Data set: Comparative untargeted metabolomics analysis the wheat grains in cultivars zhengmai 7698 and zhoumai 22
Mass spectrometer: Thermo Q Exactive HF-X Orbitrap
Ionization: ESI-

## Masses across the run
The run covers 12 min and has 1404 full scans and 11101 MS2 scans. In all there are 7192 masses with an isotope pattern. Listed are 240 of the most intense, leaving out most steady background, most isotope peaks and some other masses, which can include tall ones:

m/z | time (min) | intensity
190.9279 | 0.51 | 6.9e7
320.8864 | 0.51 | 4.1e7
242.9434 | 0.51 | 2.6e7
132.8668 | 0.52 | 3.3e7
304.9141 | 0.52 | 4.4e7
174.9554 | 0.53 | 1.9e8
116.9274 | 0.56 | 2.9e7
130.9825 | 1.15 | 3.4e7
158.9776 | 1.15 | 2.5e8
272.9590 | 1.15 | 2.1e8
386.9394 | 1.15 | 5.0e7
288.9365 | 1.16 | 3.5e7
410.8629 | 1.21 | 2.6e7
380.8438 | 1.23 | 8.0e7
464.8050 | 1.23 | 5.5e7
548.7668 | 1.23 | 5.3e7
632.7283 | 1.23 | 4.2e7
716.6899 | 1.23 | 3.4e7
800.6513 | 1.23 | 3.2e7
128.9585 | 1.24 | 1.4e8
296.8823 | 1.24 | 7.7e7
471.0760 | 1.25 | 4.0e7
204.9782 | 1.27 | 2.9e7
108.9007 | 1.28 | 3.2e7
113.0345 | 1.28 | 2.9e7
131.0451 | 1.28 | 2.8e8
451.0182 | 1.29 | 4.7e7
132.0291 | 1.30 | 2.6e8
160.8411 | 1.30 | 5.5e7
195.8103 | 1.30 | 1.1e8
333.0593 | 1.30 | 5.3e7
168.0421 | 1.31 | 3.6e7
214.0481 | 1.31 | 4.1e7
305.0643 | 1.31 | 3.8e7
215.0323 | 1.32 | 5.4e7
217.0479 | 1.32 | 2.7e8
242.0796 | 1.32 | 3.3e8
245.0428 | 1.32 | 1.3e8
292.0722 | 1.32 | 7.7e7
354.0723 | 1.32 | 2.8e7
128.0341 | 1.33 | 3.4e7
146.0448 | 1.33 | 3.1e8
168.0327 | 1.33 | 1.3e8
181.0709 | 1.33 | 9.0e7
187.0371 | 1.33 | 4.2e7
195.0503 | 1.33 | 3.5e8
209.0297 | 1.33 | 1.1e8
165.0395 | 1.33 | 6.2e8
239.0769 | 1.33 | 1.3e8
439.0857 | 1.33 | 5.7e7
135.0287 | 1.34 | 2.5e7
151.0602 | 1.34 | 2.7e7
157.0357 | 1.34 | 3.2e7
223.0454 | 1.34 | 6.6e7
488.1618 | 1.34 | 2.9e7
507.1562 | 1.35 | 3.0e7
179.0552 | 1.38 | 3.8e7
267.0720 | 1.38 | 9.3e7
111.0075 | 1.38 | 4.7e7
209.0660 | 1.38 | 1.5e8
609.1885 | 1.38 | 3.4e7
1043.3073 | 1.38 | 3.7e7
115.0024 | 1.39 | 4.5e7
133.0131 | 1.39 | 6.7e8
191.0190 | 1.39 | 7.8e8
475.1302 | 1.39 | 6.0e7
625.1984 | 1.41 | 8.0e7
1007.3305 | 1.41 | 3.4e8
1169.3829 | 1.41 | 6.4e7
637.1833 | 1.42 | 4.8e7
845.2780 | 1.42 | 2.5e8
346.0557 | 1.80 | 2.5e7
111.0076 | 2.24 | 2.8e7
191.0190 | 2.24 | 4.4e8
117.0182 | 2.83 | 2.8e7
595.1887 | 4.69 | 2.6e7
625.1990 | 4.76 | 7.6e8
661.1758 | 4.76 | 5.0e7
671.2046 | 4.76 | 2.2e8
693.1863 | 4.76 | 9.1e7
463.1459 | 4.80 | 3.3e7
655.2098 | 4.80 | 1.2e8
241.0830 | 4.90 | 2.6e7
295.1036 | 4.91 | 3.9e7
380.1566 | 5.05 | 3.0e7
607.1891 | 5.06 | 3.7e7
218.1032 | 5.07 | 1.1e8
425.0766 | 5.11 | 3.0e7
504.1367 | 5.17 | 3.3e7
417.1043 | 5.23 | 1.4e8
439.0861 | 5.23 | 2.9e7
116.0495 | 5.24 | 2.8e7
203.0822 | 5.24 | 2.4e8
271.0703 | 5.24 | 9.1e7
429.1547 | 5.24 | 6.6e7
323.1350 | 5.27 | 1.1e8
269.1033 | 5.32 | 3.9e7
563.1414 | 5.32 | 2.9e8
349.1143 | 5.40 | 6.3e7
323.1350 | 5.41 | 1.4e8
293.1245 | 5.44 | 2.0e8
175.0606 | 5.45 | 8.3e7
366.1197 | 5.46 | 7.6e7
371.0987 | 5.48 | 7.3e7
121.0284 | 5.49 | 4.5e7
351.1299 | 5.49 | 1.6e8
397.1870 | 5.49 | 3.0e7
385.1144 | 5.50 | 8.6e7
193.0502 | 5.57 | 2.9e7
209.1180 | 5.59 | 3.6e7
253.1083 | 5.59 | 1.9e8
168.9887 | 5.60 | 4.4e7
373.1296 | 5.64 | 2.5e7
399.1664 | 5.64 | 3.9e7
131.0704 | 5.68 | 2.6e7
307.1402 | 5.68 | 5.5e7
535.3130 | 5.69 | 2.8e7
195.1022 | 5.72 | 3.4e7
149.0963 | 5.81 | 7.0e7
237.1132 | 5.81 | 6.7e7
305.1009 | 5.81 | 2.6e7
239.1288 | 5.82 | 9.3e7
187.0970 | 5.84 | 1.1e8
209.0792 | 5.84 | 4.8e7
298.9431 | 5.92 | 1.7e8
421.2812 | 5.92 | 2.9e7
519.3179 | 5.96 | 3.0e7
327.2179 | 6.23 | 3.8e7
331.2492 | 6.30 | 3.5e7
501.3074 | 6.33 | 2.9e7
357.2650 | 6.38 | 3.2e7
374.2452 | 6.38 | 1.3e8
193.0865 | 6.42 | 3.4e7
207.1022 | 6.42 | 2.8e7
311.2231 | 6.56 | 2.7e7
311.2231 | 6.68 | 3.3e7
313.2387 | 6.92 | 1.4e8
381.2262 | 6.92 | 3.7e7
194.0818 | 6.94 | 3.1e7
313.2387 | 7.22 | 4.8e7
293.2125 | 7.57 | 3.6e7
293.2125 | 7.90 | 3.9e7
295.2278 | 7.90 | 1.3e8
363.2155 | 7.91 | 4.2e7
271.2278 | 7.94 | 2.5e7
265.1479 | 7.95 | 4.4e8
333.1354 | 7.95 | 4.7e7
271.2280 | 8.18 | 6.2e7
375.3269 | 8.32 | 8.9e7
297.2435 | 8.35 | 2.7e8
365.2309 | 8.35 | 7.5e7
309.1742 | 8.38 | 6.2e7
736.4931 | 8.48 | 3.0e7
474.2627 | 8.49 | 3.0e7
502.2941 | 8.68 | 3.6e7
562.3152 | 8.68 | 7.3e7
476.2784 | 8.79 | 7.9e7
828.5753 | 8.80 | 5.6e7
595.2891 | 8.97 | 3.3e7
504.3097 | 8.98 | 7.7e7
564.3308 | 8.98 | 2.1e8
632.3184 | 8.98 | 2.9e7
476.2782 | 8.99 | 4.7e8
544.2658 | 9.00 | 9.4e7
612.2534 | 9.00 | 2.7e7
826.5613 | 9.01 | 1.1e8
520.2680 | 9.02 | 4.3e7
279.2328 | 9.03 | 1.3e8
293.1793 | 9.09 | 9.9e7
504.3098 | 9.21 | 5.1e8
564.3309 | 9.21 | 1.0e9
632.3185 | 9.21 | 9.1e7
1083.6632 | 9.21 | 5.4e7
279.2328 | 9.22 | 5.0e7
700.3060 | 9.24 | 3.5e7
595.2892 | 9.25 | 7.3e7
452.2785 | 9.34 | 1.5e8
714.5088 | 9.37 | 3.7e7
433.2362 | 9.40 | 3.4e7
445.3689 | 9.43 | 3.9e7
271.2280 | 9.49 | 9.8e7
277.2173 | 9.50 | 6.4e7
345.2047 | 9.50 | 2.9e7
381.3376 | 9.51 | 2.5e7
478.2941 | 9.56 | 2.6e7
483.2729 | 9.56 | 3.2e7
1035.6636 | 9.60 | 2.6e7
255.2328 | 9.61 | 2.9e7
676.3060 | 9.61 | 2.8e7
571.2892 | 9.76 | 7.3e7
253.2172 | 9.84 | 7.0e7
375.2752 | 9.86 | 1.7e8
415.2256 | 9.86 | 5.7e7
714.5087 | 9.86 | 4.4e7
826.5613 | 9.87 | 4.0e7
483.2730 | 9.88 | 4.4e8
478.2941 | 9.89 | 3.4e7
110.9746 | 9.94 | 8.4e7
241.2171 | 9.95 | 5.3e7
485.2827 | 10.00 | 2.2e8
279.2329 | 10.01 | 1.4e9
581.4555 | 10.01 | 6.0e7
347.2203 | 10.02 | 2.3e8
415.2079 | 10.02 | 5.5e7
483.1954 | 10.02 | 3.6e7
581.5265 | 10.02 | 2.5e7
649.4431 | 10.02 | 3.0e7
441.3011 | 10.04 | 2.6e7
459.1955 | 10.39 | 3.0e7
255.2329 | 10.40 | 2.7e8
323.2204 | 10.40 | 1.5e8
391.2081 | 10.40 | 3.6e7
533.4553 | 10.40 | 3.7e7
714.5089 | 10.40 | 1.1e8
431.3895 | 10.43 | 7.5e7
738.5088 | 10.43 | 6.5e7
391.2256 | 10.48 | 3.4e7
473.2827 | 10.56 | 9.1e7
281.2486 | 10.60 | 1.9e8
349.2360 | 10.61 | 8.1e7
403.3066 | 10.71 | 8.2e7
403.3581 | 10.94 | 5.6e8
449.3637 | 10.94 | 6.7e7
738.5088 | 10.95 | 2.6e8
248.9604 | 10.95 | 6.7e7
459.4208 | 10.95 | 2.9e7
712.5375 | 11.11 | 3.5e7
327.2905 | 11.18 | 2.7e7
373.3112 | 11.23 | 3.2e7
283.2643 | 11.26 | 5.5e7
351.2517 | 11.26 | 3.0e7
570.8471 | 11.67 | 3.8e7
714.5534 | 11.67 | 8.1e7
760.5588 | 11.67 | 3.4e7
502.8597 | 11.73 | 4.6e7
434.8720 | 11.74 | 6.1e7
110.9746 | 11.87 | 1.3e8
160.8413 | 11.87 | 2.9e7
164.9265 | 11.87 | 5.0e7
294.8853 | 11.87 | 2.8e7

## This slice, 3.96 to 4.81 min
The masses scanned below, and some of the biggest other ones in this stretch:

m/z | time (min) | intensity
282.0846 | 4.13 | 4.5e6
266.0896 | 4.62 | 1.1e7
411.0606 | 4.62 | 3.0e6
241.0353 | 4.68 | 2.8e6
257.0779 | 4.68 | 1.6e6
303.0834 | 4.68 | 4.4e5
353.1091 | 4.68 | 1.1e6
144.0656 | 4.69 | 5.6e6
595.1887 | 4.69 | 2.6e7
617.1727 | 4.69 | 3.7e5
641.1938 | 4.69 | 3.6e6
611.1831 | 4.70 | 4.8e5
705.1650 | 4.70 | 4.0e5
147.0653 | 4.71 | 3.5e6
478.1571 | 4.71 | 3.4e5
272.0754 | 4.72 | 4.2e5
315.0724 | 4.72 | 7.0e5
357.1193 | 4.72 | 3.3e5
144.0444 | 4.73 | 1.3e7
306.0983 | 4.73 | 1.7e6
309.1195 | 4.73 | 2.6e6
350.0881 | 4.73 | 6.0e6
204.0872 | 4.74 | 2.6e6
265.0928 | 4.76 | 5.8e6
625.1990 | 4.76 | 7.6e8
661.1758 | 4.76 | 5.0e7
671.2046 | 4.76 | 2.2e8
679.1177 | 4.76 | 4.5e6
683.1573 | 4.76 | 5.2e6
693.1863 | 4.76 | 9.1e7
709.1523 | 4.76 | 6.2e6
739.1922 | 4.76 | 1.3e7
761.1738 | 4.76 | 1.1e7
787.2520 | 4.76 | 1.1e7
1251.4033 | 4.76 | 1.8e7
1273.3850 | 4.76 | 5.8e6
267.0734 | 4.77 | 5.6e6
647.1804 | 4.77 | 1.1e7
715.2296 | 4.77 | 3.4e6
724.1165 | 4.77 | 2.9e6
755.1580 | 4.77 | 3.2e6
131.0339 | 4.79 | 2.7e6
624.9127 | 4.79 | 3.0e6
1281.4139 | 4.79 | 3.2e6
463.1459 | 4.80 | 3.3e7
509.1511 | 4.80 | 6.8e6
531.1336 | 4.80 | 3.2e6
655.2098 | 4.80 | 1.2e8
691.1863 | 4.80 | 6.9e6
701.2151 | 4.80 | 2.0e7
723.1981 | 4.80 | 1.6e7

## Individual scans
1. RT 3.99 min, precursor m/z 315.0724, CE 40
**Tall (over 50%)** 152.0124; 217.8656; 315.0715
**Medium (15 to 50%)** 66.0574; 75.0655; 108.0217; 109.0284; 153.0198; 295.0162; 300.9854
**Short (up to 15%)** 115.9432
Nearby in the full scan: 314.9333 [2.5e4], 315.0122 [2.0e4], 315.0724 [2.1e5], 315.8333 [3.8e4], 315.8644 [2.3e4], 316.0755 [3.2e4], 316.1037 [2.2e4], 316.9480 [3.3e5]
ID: The ion is C13H15O9-.

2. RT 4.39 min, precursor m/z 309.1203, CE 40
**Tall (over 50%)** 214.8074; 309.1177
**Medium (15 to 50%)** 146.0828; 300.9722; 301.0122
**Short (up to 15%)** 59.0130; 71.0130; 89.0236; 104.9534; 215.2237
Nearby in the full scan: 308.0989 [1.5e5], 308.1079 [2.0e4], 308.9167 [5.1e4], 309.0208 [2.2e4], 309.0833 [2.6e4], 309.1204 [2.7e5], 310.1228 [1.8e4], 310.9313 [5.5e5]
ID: Ion formula probably C12H21O9-. A better scan would help confirm this. Much of the strong signal is not assigned to this ion.

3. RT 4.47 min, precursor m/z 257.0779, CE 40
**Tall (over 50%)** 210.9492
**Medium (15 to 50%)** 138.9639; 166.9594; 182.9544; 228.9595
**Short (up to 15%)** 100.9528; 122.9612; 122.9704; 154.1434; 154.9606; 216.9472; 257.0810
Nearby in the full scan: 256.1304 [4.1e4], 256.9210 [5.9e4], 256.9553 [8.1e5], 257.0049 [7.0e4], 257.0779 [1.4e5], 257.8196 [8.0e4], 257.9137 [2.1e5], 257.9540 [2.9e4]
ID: Reads as inorganic or metal-containing ion. The spectrum may be mixed.

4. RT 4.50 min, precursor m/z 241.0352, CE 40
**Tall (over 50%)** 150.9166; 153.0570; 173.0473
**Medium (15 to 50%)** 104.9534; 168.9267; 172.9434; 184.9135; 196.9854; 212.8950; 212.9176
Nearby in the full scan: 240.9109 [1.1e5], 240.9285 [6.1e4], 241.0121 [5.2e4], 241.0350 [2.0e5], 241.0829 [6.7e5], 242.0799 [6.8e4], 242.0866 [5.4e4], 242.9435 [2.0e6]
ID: Reads as inorganic or metal-containing ion. A better scan would help confirm this. The spectrum may be mixed.

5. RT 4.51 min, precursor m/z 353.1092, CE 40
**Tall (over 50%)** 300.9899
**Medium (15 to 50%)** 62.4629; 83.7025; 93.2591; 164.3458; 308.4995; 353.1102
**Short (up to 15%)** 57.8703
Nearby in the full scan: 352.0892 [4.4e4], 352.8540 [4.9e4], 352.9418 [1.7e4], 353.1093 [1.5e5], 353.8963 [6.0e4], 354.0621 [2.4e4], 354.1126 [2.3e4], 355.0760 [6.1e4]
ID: Ion formula probably C13H21O11-. A better scan would help confirm this. Much of the strong signal is not assigned to this ion.

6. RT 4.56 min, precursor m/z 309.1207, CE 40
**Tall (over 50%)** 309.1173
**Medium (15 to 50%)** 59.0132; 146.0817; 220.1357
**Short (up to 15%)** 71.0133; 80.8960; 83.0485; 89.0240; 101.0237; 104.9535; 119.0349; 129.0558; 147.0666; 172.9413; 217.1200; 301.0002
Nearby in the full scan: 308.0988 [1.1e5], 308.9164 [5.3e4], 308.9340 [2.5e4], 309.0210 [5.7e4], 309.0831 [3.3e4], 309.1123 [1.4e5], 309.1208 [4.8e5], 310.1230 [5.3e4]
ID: Ion formula probably C12H21O9-. A better scan would help confirm this.

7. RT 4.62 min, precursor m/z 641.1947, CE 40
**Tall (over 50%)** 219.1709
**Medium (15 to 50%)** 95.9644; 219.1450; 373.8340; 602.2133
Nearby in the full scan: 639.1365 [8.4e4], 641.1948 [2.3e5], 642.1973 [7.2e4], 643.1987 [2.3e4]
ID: The ion is C25H37O19-. Another ion of the same compound would help confirm this. Much of the strong signal is not assigned to this ion.

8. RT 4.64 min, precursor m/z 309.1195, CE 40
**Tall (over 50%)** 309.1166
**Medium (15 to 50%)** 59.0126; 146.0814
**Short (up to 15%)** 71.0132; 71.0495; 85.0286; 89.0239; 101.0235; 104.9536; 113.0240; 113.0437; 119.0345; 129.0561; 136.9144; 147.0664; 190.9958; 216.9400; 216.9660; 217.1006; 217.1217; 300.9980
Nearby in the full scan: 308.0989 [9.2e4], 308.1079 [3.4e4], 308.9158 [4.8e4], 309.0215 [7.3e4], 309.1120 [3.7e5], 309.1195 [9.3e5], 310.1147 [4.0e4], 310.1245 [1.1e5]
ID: Ion formula probably C12H21O9-. A better scan would help confirm this.

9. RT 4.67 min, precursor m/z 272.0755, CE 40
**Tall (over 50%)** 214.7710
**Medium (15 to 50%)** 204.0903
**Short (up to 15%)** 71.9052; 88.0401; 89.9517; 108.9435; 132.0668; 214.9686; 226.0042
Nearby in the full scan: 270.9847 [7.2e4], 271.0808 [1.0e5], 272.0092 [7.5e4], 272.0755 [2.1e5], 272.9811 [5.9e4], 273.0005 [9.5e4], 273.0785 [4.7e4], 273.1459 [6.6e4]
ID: Ion formula probably C9H15NNaO7-. Another ion of the same compound would help confirm this. Much of the strong signal is not assigned to this ion.

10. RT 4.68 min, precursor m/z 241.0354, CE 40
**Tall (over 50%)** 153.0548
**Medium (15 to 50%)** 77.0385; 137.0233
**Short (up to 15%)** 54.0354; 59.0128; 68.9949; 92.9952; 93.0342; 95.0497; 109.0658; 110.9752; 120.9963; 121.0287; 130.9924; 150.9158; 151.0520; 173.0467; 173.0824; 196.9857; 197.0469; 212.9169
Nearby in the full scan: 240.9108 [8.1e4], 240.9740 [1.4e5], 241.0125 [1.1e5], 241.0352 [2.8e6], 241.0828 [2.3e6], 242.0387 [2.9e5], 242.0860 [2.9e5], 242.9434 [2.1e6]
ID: Ion formula probably C10H9O7-. The spectrum may be mixed.
Annotated peaks:
77.0385 C6H5-
93.0342 C6H5O-
95.0497 C6H7O-
109.0658 C7H9O-
121.0287 C7H5O2-
137.0233 C7H5O3-
153.0548 C8H9O3-

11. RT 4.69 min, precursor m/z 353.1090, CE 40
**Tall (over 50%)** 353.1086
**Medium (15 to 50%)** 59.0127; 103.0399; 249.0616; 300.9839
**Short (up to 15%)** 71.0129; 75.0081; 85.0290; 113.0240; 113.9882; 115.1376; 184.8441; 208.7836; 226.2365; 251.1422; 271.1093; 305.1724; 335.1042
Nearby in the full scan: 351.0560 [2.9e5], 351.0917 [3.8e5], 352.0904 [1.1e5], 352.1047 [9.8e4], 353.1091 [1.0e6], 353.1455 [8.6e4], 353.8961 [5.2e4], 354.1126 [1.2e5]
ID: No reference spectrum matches. No formula scored well.

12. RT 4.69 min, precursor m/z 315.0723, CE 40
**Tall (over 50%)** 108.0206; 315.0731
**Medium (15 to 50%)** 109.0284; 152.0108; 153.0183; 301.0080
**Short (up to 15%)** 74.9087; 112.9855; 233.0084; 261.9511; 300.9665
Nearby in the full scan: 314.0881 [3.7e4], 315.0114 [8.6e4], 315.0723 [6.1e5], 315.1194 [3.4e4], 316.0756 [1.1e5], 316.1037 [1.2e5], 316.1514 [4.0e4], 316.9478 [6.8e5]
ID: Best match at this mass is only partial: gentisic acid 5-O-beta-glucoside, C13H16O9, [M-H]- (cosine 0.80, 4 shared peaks). Tentative formulas, best first: C13H15O9-, score 0.87. Top candidate: [M-H]- of C13H16O9. If C13H15O9-: fragment formulas: 153.0183 C7H5O4-, 109.0284 C6H5O2-. Losses from the precursor: C6H10O5 to 153.0183.

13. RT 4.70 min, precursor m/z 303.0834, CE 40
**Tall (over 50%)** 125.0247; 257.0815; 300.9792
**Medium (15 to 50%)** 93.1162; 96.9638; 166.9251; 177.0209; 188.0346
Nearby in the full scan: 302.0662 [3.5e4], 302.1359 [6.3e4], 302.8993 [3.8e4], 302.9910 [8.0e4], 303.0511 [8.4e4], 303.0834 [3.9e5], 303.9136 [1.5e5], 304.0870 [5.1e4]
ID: Ion formula probably C11H15N2O8-. Another ion of the same compound would help confirm this.

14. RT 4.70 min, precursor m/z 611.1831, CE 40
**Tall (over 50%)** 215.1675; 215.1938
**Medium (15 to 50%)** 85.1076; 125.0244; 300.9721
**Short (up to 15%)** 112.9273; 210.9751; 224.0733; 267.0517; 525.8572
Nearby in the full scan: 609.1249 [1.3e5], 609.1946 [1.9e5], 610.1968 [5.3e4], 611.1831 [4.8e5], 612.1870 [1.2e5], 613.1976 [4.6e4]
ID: Ion formula probably C24H35O18-. A better scan would help confirm this. Much of the strong signal is not assigned to this ion.

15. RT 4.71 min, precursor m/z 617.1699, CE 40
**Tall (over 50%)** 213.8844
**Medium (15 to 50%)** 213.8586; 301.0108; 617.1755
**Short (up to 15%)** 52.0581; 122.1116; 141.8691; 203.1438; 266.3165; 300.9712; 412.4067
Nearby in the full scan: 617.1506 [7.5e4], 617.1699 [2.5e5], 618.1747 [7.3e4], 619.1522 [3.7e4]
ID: Appears at about the same time as scan 7, and together they fit one molecule, C24H36O17, as [M+HCOO]- there and [M+Na-2H]- here. The ion is then C24H34NaO17-.

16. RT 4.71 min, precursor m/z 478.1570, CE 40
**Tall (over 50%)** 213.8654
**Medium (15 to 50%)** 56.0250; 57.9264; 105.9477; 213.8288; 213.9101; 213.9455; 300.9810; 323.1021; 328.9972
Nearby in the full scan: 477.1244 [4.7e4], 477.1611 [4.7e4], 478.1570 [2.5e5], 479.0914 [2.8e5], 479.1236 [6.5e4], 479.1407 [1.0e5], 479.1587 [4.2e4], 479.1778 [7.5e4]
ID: Ion formula probably C19H28NO13-. Much of the strong signal is not assigned to this ion.

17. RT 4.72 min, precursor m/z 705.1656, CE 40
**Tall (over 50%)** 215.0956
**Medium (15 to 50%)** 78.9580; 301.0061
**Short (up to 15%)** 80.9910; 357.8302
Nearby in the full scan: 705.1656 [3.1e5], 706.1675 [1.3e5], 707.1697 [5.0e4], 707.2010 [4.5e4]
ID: C29H33F3N2O13P- fits the precursor's mass; [M-H]- of C29H34F3N2O13P. Structure not assigned.
Annotated peaks:
78.9580 O3P-
215.0956 C6H17FN2O3P-

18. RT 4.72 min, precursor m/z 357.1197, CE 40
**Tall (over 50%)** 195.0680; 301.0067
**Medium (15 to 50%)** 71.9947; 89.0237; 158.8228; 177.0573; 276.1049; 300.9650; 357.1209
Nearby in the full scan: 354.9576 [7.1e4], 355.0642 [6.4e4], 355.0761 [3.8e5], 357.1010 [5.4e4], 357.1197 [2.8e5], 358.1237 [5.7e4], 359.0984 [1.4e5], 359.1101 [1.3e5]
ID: The ion is C16H21O9-. A better scan would help confirm this. Much of the strong signal is not assigned to this ion.

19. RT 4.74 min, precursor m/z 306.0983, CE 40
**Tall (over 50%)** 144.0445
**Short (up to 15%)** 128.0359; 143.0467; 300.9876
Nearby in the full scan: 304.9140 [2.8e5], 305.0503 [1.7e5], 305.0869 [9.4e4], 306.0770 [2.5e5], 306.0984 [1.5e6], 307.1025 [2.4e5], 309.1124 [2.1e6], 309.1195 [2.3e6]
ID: Ion formula probably C15H16NO6-.
Ranked candidates for C15H17NO6 [M-H]-:
beta-glucosyl-8-hydroxyquinoline, OCC1OC(Oc2cccc3cccnc23)C(O)C(O)C1O 25%
none of these 75%
Annotated peaks:
144.0445 C9H6NO-

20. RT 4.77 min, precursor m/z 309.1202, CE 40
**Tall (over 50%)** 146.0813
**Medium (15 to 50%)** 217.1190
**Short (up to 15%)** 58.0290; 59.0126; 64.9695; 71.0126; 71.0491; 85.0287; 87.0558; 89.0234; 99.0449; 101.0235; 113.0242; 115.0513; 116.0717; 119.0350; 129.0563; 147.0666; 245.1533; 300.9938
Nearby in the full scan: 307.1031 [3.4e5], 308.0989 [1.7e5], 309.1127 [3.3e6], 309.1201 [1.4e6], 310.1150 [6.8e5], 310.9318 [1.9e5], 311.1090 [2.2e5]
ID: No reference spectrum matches. Tentative formulas, best first: C13H17N4O5-, score 0.34. The spectrum may be mixed.

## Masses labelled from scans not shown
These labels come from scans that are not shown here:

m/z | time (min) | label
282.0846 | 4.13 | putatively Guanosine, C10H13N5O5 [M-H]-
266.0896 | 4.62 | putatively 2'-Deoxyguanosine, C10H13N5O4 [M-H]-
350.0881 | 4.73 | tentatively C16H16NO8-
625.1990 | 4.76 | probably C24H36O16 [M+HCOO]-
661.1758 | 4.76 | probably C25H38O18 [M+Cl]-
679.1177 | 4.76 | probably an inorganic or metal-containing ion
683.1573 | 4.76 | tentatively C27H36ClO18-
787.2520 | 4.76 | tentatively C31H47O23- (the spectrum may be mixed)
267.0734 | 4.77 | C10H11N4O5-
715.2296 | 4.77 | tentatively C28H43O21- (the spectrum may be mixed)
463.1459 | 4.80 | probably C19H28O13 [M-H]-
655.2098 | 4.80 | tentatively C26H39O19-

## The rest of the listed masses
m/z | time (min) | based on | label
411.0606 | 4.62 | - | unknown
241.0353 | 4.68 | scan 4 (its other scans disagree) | probably an inorganic or metal-containing ion
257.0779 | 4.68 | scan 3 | probably an inorganic or metal-containing ion
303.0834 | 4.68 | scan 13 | tentatively C11H15N2O8-
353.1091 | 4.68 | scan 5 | tentatively C13H21O11- (the spectrum may be mixed)
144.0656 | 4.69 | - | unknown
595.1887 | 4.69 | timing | probably [M-H]- of the molecule that gives 641.1938 (C24H36O17)
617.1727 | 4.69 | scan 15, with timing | probably [M+Na-2H]- of the molecule that gives 641.1938 (C24H36O17)
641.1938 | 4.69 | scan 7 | probably C25H37O19- (the spectrum may be mixed), which with 595.1887 and 617.1727 fits [M+HCOO]- of C24H36O17
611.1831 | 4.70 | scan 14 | tentatively C24H35O18- (the spectrum may be mixed)
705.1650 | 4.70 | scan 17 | probably C29H34F3N2O13P [M-H]-
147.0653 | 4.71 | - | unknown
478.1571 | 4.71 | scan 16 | tentatively C19H28NO13- (the spectrum may be mixed)
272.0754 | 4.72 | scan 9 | tentatively C9H15NNaO7- (the spectrum may be mixed)
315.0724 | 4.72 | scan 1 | probably C13H15O9-
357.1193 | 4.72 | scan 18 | probably C16H21O9- (the spectrum may be mixed)
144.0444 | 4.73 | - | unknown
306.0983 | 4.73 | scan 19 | tentatively C15H16NO6-
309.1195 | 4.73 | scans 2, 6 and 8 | tentatively C12H21O9- (the spectrum may be mixed)
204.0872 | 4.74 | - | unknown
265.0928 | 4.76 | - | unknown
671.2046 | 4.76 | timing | probably [M+HCOO]- of the molecule that gives 661.1758 (C25H38O18)
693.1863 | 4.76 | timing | probably [M+HCOO+HCOONa]- of the molecule that gives 625.1990 (C24H36O16)
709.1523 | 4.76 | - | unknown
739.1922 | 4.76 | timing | probably [M+CF3COO]- of the molecule that gives 661.1758 (C25H38O18)
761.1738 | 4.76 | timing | probably [M+CF3COO]- of the molecule that gives 683.1573 (tentatively C27H36O18)
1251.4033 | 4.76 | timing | probably [2M-H]- of the molecule that gives 661.1758 (C25H38O18)
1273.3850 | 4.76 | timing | probably [2M+Na-2H]- of the molecule that gives 661.1758 (C25H38O18)
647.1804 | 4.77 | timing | probably [M-H+HCOONa]- of the molecule that gives 625.1990 (C24H36O16)
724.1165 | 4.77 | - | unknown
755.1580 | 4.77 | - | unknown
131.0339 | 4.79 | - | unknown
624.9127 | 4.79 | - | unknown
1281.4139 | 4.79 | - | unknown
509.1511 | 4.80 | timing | probably [M+HCOO]- of the molecule that gives 463.1459 (C19H28O13)
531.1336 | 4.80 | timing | probably [M-H+HCOONa]- of the molecule that gives 463.1459 (C19H28O13)
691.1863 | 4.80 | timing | probably [M+Cl]- of the molecule that gives 655.2098 (tentatively C26H40O19)
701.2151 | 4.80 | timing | probably [M+HCOO]- of the molecule that gives 655.2098 (tentatively C26H40O19)
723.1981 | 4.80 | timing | probably [M-H+HCOONa]- of the molecule that gives 655.2098 (tentatively C26H40O19)

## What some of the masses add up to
- At 4.69 min, 3 masses probably come from one molecule, C24H36O17: 641.1938 [M+HCOO]-, 595.1887 [M-H]- and 617.1727 [M+Na-2H]-.
- At 4.76 min, 3 masses probably come from one molecule, C24H36O16: 625.1990 [M+HCOO]-, 647.1804 [M-H+HCOONa]- and 693.1863 [M+HCOO+HCOONa]-.
- At 4.76 min, 5 masses probably come from one molecule, C25H38O18: 661.1758 [M+Cl]-, 671.2046 [M+HCOO]-, 739.1922 [M+CF3COO]-, 1251.4033 [2M-H]- and 1273.3850 [2M+Na-2H]-.
- At 4.76 min, 2 masses probably come from one molecule, C27H36O18: 683.1573 [M+Cl]- and 761.1738 [M+CF3COO]-.
- At 4.80 min, 3 masses probably come from one molecule, C19H28O13: 463.1459 [M-H]-, 509.1511 [M+HCOO]- and 531.1336 [M-H+HCOONa]-.
- At 4.80 min, 4 masses probably come from one molecule, C26H40O19: 655.2098 [M-H]-, 701.2151 [M+HCOO]-, 691.1863 [M+Cl]- and 723.1981 [M-H+HCOONa]-.